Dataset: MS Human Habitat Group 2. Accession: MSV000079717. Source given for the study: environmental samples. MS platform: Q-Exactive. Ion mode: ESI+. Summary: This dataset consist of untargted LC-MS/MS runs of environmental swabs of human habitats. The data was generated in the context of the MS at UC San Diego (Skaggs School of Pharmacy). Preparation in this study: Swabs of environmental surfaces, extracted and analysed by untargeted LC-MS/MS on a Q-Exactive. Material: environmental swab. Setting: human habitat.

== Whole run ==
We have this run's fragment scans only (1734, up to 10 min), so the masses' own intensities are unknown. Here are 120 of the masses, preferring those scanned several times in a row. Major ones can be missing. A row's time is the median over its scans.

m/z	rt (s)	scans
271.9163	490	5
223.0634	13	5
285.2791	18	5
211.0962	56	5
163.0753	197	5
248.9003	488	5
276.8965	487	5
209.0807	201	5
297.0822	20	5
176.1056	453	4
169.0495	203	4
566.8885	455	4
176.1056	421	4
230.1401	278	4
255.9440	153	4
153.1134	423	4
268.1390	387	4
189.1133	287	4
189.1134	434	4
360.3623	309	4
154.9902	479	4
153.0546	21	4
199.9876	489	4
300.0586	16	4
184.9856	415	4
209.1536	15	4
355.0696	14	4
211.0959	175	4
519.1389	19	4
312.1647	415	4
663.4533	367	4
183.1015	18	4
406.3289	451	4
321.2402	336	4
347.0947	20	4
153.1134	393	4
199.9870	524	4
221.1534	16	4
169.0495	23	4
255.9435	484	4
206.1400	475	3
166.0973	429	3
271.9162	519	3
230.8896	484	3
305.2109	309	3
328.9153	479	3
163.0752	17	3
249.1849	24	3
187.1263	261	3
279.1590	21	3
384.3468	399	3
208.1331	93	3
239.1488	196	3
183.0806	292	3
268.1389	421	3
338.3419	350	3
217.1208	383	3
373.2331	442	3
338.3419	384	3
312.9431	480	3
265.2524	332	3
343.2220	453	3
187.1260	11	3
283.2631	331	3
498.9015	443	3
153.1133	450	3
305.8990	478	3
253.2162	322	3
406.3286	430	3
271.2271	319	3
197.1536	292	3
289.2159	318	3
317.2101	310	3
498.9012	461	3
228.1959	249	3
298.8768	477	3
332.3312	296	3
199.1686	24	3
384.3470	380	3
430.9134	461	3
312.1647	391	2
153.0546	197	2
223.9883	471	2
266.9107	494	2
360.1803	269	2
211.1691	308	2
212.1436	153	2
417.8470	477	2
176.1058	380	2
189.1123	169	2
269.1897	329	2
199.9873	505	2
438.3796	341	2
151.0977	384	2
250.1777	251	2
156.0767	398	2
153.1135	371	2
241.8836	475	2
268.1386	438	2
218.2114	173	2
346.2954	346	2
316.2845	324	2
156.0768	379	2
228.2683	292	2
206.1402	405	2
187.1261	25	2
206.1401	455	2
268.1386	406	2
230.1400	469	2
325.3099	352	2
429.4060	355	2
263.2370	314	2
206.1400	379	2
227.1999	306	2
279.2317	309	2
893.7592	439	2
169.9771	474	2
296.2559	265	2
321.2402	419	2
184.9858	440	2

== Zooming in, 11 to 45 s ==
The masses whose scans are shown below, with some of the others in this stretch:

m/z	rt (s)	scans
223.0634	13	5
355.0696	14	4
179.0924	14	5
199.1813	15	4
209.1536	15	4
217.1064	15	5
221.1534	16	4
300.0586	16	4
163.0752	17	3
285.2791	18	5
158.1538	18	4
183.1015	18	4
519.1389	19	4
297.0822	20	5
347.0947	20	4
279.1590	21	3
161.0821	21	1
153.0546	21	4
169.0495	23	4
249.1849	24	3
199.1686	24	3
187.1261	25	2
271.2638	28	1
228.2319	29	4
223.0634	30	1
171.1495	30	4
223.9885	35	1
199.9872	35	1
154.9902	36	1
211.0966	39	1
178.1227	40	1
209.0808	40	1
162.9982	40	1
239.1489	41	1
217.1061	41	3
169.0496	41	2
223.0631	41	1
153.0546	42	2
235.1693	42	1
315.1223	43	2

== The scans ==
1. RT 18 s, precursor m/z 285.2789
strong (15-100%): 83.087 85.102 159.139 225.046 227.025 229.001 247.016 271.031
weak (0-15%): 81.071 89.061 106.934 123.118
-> Ion formula probably C18H37O2+. Some main peaks are unassigned, so the spectrum may be mixed.

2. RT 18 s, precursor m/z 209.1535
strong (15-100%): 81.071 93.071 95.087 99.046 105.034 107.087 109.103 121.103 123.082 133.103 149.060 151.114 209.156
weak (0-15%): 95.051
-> The ion is C13H21O2+. This scan alone may not settle the call.

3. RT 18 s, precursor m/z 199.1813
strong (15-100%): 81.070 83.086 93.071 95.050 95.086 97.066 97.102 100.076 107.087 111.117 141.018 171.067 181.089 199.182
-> Ion formula probably C11H23N2O+. Another ion of the same compound would help confirm this.

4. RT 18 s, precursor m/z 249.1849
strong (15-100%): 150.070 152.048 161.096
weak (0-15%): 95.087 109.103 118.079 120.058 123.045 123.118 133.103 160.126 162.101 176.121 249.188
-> Ion formula probably C16H25O2+. The call may need more than this one scan. Estimated probability 0.71.
Assigned peaks:
- m/z 95.087 C7H11+ loss of C9H14O2
- m/z 123.045 C7H7O2+ loss of C9H18
- m/z 161.096 C11H13O+ loss of C5H12O
- m/z 249.188 C16H25O2+ precursor

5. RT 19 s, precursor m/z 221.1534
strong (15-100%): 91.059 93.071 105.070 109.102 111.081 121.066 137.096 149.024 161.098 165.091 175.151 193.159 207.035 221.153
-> Ion formula probably C14H21O2+.

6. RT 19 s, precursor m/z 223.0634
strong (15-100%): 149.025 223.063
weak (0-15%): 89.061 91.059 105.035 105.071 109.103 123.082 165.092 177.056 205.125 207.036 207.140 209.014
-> Unassigned.

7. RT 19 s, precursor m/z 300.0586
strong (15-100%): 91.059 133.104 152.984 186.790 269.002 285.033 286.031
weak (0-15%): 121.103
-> Likely siloxane background ion. This scan alone may not settle the call. Estimated probability 0.93.

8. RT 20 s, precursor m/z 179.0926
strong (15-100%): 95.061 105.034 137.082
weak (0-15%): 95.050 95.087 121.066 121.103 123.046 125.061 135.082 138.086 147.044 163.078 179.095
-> Likely formula C8H10N4O ([M+H]+, ion C8H11N4O+). This scan alone may not settle the call. Estimated probability 0.85.
Assigned peaks:
- m/z 95.050 C6H7O+ loss of C2H4N4
- m/z 95.061 C5H7N2+ loss of C3H4N2O
- m/z 137.082 C6H9N4+ loss of C2H2O
- m/z 179.095 C8H11N4O+ precursor

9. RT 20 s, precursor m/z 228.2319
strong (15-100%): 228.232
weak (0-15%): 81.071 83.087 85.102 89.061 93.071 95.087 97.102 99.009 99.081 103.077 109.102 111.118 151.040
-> Ion formula probably C14H30NO+.

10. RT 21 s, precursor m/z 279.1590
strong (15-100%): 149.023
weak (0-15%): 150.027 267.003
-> Tentatively Dibutyl phthalate, CCCCOC(=O)c1ccccc1C(=O)OCCCC or a related isomer (C16H22O4, [M+H]+). Estimated probability 0.58. Class: Benzene and substituted derivatives. This scan alone may not settle the call.
Assigned peaks:
- m/z 149.023 C8H5O3+ loss of C8H18O

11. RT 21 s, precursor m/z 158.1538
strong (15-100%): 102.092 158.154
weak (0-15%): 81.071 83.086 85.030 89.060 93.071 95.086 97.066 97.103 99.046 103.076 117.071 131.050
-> Likely formula C9H19NO ([M+H]+, ion C9H20NO+). Estimated probability 0.85.
Assigned peaks:
- m/z 81.071 C6H9+
- m/z 83.086 C6H11+ loss of C3H9NO
- m/z 95.086 C7H11+
- m/z 102.092 C5H12NO+ loss of C4H8
- m/z 158.154 C9H20NO+ precursor

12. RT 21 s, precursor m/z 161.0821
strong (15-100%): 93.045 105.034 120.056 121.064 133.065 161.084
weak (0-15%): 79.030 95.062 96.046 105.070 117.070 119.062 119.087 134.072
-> The ion is C8H9N4+.

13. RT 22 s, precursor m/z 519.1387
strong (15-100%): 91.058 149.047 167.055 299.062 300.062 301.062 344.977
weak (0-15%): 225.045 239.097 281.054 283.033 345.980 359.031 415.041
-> Likely siloxane background ion. Estimated probability 0.95.

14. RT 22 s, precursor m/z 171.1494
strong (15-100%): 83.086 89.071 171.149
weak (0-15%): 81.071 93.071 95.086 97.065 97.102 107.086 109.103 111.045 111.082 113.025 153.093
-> Likely formula C9H18N2O ([M+H]+, ion C9H19N2O+). Estimated probability 0.88.
Assigned peaks:
- m/z 81.071 C6H9+ loss of C3H10N2O
- m/z 83.086 C6H11+ loss of C3H8N2O
- m/z 89.071 C3H9N2O+ loss of C6H10
- m/z 93.071 C7H9+
- m/z 95.086 C7H11+ loss of C2H8N2O
- m/z 97.065 C6H9O+ loss of C3H10N2
- m/z 97.102 C7H13+ loss of C2H6N2O
- m/z 107.086 C8H11+
- m/z 111.082 C7H11O+ loss of C2H8N2
- m/z 171.149 C9H19N2O+ precursor
Candidates for C9H18N2O [M+H]+, with the chance of each:
- 3-Cyclohexyl-1,1-dimethylurea, CN(C)C(=O)NC1CCCCC1, p=0.24
- 1-Cyclohexyl-3-ethylurea, CCNC(=O)NC1CCCCC1, p=0.05
- none of these, p=0.71

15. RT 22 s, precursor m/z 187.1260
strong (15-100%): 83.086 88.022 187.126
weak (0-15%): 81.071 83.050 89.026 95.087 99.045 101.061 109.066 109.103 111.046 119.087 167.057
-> Likely formula C9H18N2S ([M+H]+, ion C9H19N2S+). This scan alone may not settle the call. Estimated probability 0.87.
Assigned peaks:
- m/z 81.071 C6H9+ loss of C3H10N2S
- m/z 83.086 C6H11+ loss of C3H8N2S
- m/z 88.022 C3H6NS+ loss of C6H13N
- m/z 187.126 C9H19N2S+ precursor
Candidates for C9H18N2S [M+H]+, with the chance of each:
- 3-cyclohexyl-1,1-dimethylthiourea, CN(C)C(=S)NC1CCCCC1, p=0.23
- none of these, p=0.77

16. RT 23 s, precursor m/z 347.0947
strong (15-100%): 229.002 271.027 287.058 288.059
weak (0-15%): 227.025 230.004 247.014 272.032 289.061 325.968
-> Ion formula probably C12H20NaO10+. Another ion of the same compound would help confirm this. Some main peaks are unassigned, so the spectrum may be mixed.

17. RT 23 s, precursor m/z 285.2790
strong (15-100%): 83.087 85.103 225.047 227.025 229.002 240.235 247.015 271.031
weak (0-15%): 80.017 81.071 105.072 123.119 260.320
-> Ion formula probably C18H37O2+. Some main peaks are unassigned, so the spectrum may be mixed.

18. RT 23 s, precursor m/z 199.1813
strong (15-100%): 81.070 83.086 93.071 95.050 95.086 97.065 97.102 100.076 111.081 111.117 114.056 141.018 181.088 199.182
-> Ion formula probably C11H23N2O+. Another ion of the same compound would help confirm this. Estimated probability 0.66.
Assigned peaks:
- m/z 81.070 C6H9+ loss of C5H14N2O
- m/z 83.086 C6H11+ loss of C5H12N2O
- m/z 95.050 C6H7O+
- m/z 95.086 C7H11+ loss of C4H12N2O
- m/z 97.065 C6H9O+ loss of C5H14N2
- m/z 97.102 C7H13+ loss of C4H10N2O
- m/z 100.076 C5H10NO+ loss of C6H13N
- m/z 111.081 C7H11O+ loss of C4H12N2
- m/z 111.117 C8H15+ loss of C3H8N2O
- m/z 199.182 C11H23N2O+ precursor

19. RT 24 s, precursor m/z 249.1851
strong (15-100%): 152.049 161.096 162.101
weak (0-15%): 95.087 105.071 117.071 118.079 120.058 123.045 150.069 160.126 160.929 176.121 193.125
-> Ion formula probably C16H25O2+. The call may need more than this one scan. Estimated probability 0.70.
Assigned peaks:
- m/z 123.045 C7H7O2+ loss of C9H18
- m/z 161.096 C11H13O+ loss of C5H12O

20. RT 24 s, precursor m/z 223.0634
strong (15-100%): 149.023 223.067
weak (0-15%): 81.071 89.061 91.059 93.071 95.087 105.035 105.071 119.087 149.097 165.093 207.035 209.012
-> Not annotated.

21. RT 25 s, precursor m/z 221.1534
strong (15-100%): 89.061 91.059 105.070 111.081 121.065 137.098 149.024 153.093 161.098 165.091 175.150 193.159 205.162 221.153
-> Ion formula probably C14H21O2+.

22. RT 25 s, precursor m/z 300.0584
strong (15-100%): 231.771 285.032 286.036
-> Likely siloxane background ion. This scan alone may not settle the call. Estimated probability 0.93.

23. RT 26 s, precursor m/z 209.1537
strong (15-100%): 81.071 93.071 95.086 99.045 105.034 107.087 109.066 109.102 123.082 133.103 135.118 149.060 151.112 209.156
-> The ion is C13H21O2+. This scan alone may not settle the call.

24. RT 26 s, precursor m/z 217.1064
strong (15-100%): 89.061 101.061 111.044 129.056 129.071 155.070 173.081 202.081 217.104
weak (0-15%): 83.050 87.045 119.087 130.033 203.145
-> Formula candidates: C10H17O5+, score 0.65. The first would be C10H16O5 as [M+H]+. Under C10H17O5+: assigned ions: 173.081 C8H13O4+, 155.070 C8H11O3+, 119.087 C9H11+, 111.044 C6H7O2+, 87.045 C4H7O2+, 83.050 C5H7O+.

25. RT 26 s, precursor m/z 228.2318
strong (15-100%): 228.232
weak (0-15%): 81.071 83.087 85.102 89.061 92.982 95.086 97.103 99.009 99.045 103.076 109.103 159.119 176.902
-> Ion formula probably C14H30NO+.

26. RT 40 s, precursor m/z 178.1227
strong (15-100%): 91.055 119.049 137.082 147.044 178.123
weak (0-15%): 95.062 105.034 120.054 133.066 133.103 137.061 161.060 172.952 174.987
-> The ion is C11H16NO+. This scan alone may not settle the call. Estimated probability 0.96.
Assigned peaks:
- m/z 91.055 C7H7+ loss of C4H9NO
- m/z 105.034 C7H5O+ loss of C4H11N
- m/z 119.049 C8H7O+ loss of C3H9N
- m/z 178.123 C11H16NO+ precursor

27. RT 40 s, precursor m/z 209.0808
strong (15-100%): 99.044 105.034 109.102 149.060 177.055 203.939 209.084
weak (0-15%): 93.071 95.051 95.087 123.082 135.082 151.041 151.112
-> Likely formula C11H12O4 ([M+H]+, ion C11H13O4+). Estimated probability 0.76.
Assigned peaks:
- m/z 95.087 C7H11+ loss of C4H2O4
- m/z 99.044 C5H7O2+ loss of C6H6O2
- m/z 105.034 C7H5O+ loss of C4H8O3
- m/z 109.102 C8H13+ loss of C3O4
- m/z 135.082 C9H11O+ loss of C2H2O3
- m/z 149.060 C9H9O2+ loss of C2H4O2
- m/z 177.055 C10H9O3+ loss of CH4O
- m/z 209.084 C11H13O4+ precursor

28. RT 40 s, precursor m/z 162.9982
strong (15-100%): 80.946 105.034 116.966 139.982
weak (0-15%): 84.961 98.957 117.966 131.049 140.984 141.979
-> Likely inorganic or metal-containing ion. Estimated probability 0.80.

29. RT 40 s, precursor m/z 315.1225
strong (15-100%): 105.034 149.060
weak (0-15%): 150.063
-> Likely Diethylene glycol dibenzoate, O=C(OCCOCCOC(=O)c1ccccc1)c1ccccc1 or a close isomer (C18H18O5, [M+H]+). Estimated probability 0.89.
Assigned peaks:
- m/z 105.034 C7H5O+
- m/z 149.060 C9H9O2+ loss of C9H10O3
Candidates for C18H18O5 [M+H]+, with the chance of each:
- Diethylene glycol dibenzoate, O=C(OCCOCCOC(=O)c1ccccc1)c1ccccc1, p=0.42
- none of these, p=0.58

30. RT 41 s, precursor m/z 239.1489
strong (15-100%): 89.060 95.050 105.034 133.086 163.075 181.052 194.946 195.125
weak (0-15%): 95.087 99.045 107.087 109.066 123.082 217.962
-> Tentatively pentaethylene glycol, OCCOCCOCCOCCOCCO or a related isomer (C10H22O6, [M+H]+). This scan alone may not settle the call. Estimated probability 0.54.
Assigned peaks:
- m/z 89.060 C4H9O2+ loss of C6H14O4
- m/z 95.050 C6H7O+
- m/z 105.034 C7H5O+
- m/z 107.087 C8H11+
- m/z 109.066 C7H9O+
- m/z 123.082 C8H11O+
- m/z 133.086 C6H13O3+ loss of C4H10O3
Candidates for C10H22O6 [M+H]+, with the chance of each:
- pentaethylene glycol, OCCOCCOCCOCCOCCO, p=0.35
- none of these, p=0.65

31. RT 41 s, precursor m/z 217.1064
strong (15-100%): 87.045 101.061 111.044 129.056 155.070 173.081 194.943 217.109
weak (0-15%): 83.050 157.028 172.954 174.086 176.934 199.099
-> Likely Lactone G (AA-DEG), O=C1CCCCC(=O)OCCOCCO1 (C10H16O5, [M+H]+). This scan alone may not settle the call. Estimated probability 0.70.
Assigned peaks:
- m/z 83.050 C5H7O+ loss of C5H10O4
- m/z 111.044 C6H7O2+ loss of C4H10O3
- m/z 155.070 C8H11O3+ loss of C2H6O2
- m/z 173.081 C8H13O4+ loss of C2H4O
- m/z 217.109 C10H17O5+ precursor
Candidates for C10H16O5 [M+H]+, with the chance of each:
- Lactone G (AA-DEG), O=C1CCCCC(=O)OCCOCCO1, p=0.70
- none of these, p=0.30

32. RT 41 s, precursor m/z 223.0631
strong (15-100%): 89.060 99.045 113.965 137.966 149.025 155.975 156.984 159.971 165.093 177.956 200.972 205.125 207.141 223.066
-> Small ions: 89.060 C4H9O2+. Possible markers: 89.060 (polyethylene glycol unit).

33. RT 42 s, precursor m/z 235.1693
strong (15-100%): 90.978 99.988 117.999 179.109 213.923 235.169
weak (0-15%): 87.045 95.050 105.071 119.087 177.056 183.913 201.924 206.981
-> Ion formula probably C15H23O2+. This scan alone may not settle the call. Some main peaks are unassigned, so the spectrum may be mixed.

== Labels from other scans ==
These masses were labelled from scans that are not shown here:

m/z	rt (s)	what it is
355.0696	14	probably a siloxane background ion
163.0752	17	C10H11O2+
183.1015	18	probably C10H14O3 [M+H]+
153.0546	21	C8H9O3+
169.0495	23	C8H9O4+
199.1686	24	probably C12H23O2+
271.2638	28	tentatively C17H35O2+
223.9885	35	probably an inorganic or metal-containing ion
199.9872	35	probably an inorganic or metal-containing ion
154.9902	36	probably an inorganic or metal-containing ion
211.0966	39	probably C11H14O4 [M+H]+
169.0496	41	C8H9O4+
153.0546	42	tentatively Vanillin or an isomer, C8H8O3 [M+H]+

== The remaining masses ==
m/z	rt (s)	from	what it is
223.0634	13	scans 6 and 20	unknown
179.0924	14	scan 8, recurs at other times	probably C8H10N4O [M+H]+ (perhaps background, or a peak's tail)
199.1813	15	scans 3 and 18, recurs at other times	tentatively C11H23N2O+ (perhaps background, or a peak's tail)
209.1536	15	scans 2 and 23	probably C13H21O2+
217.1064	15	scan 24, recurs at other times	unknown (perhaps background, or a peak's tail)
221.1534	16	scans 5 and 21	tentatively C14H21O2+
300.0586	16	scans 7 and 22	probably a siloxane background ion
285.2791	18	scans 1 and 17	tentatively C18H37O2+ (the spectrum may be mixed)
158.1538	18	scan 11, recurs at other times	probably C9H19NO [M+H]+ (perhaps background, or a peak's tail)
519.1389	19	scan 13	probably a siloxane background ion
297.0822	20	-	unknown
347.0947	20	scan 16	tentatively C12H20NaO10+ (the spectrum may be mixed)
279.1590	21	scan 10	tentatively Dibutyl phthalate or an isomer, C16H22O4 [M+H]+, usually a lab contaminant
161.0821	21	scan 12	probably C8H9N4+
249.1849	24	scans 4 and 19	tentatively C16H25O2+
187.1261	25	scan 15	probably C9H18N2S [M+H]+
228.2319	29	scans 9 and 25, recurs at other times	tentatively C14H30NO+ (perhaps background, or a peak's tail)
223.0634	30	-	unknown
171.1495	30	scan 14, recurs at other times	probably C9H18N2O [M+H]+ (perhaps background, or a peak's tail)
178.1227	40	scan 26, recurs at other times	probably C11H16NO+ (perhaps background, or a peak's tail)
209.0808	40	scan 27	probably C11H12O4 [M+H]+
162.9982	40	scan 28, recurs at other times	probably an inorganic or metal-containing ion (perhaps background, or a peak's tail)
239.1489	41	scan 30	tentatively pentaethylene glycol or an isomer, C10H22O6 [M+H]+, usually a lab contaminant
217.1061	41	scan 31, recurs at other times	likely Lactone G (AA-DEG), C10H16O5 [M+H]+, usually a lab contaminant (perhaps background, or a peak's tail)
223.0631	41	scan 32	unknown
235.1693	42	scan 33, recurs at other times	tentatively C15H23O2+ (the spectrum may be mixed) (perhaps background, or a peak's tail)
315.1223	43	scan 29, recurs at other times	likely Diethylene glycol dibenzoate or an isomer, C18H18O5 [M+H]+, usually a lab contaminant (perhaps background, or a peak's tail)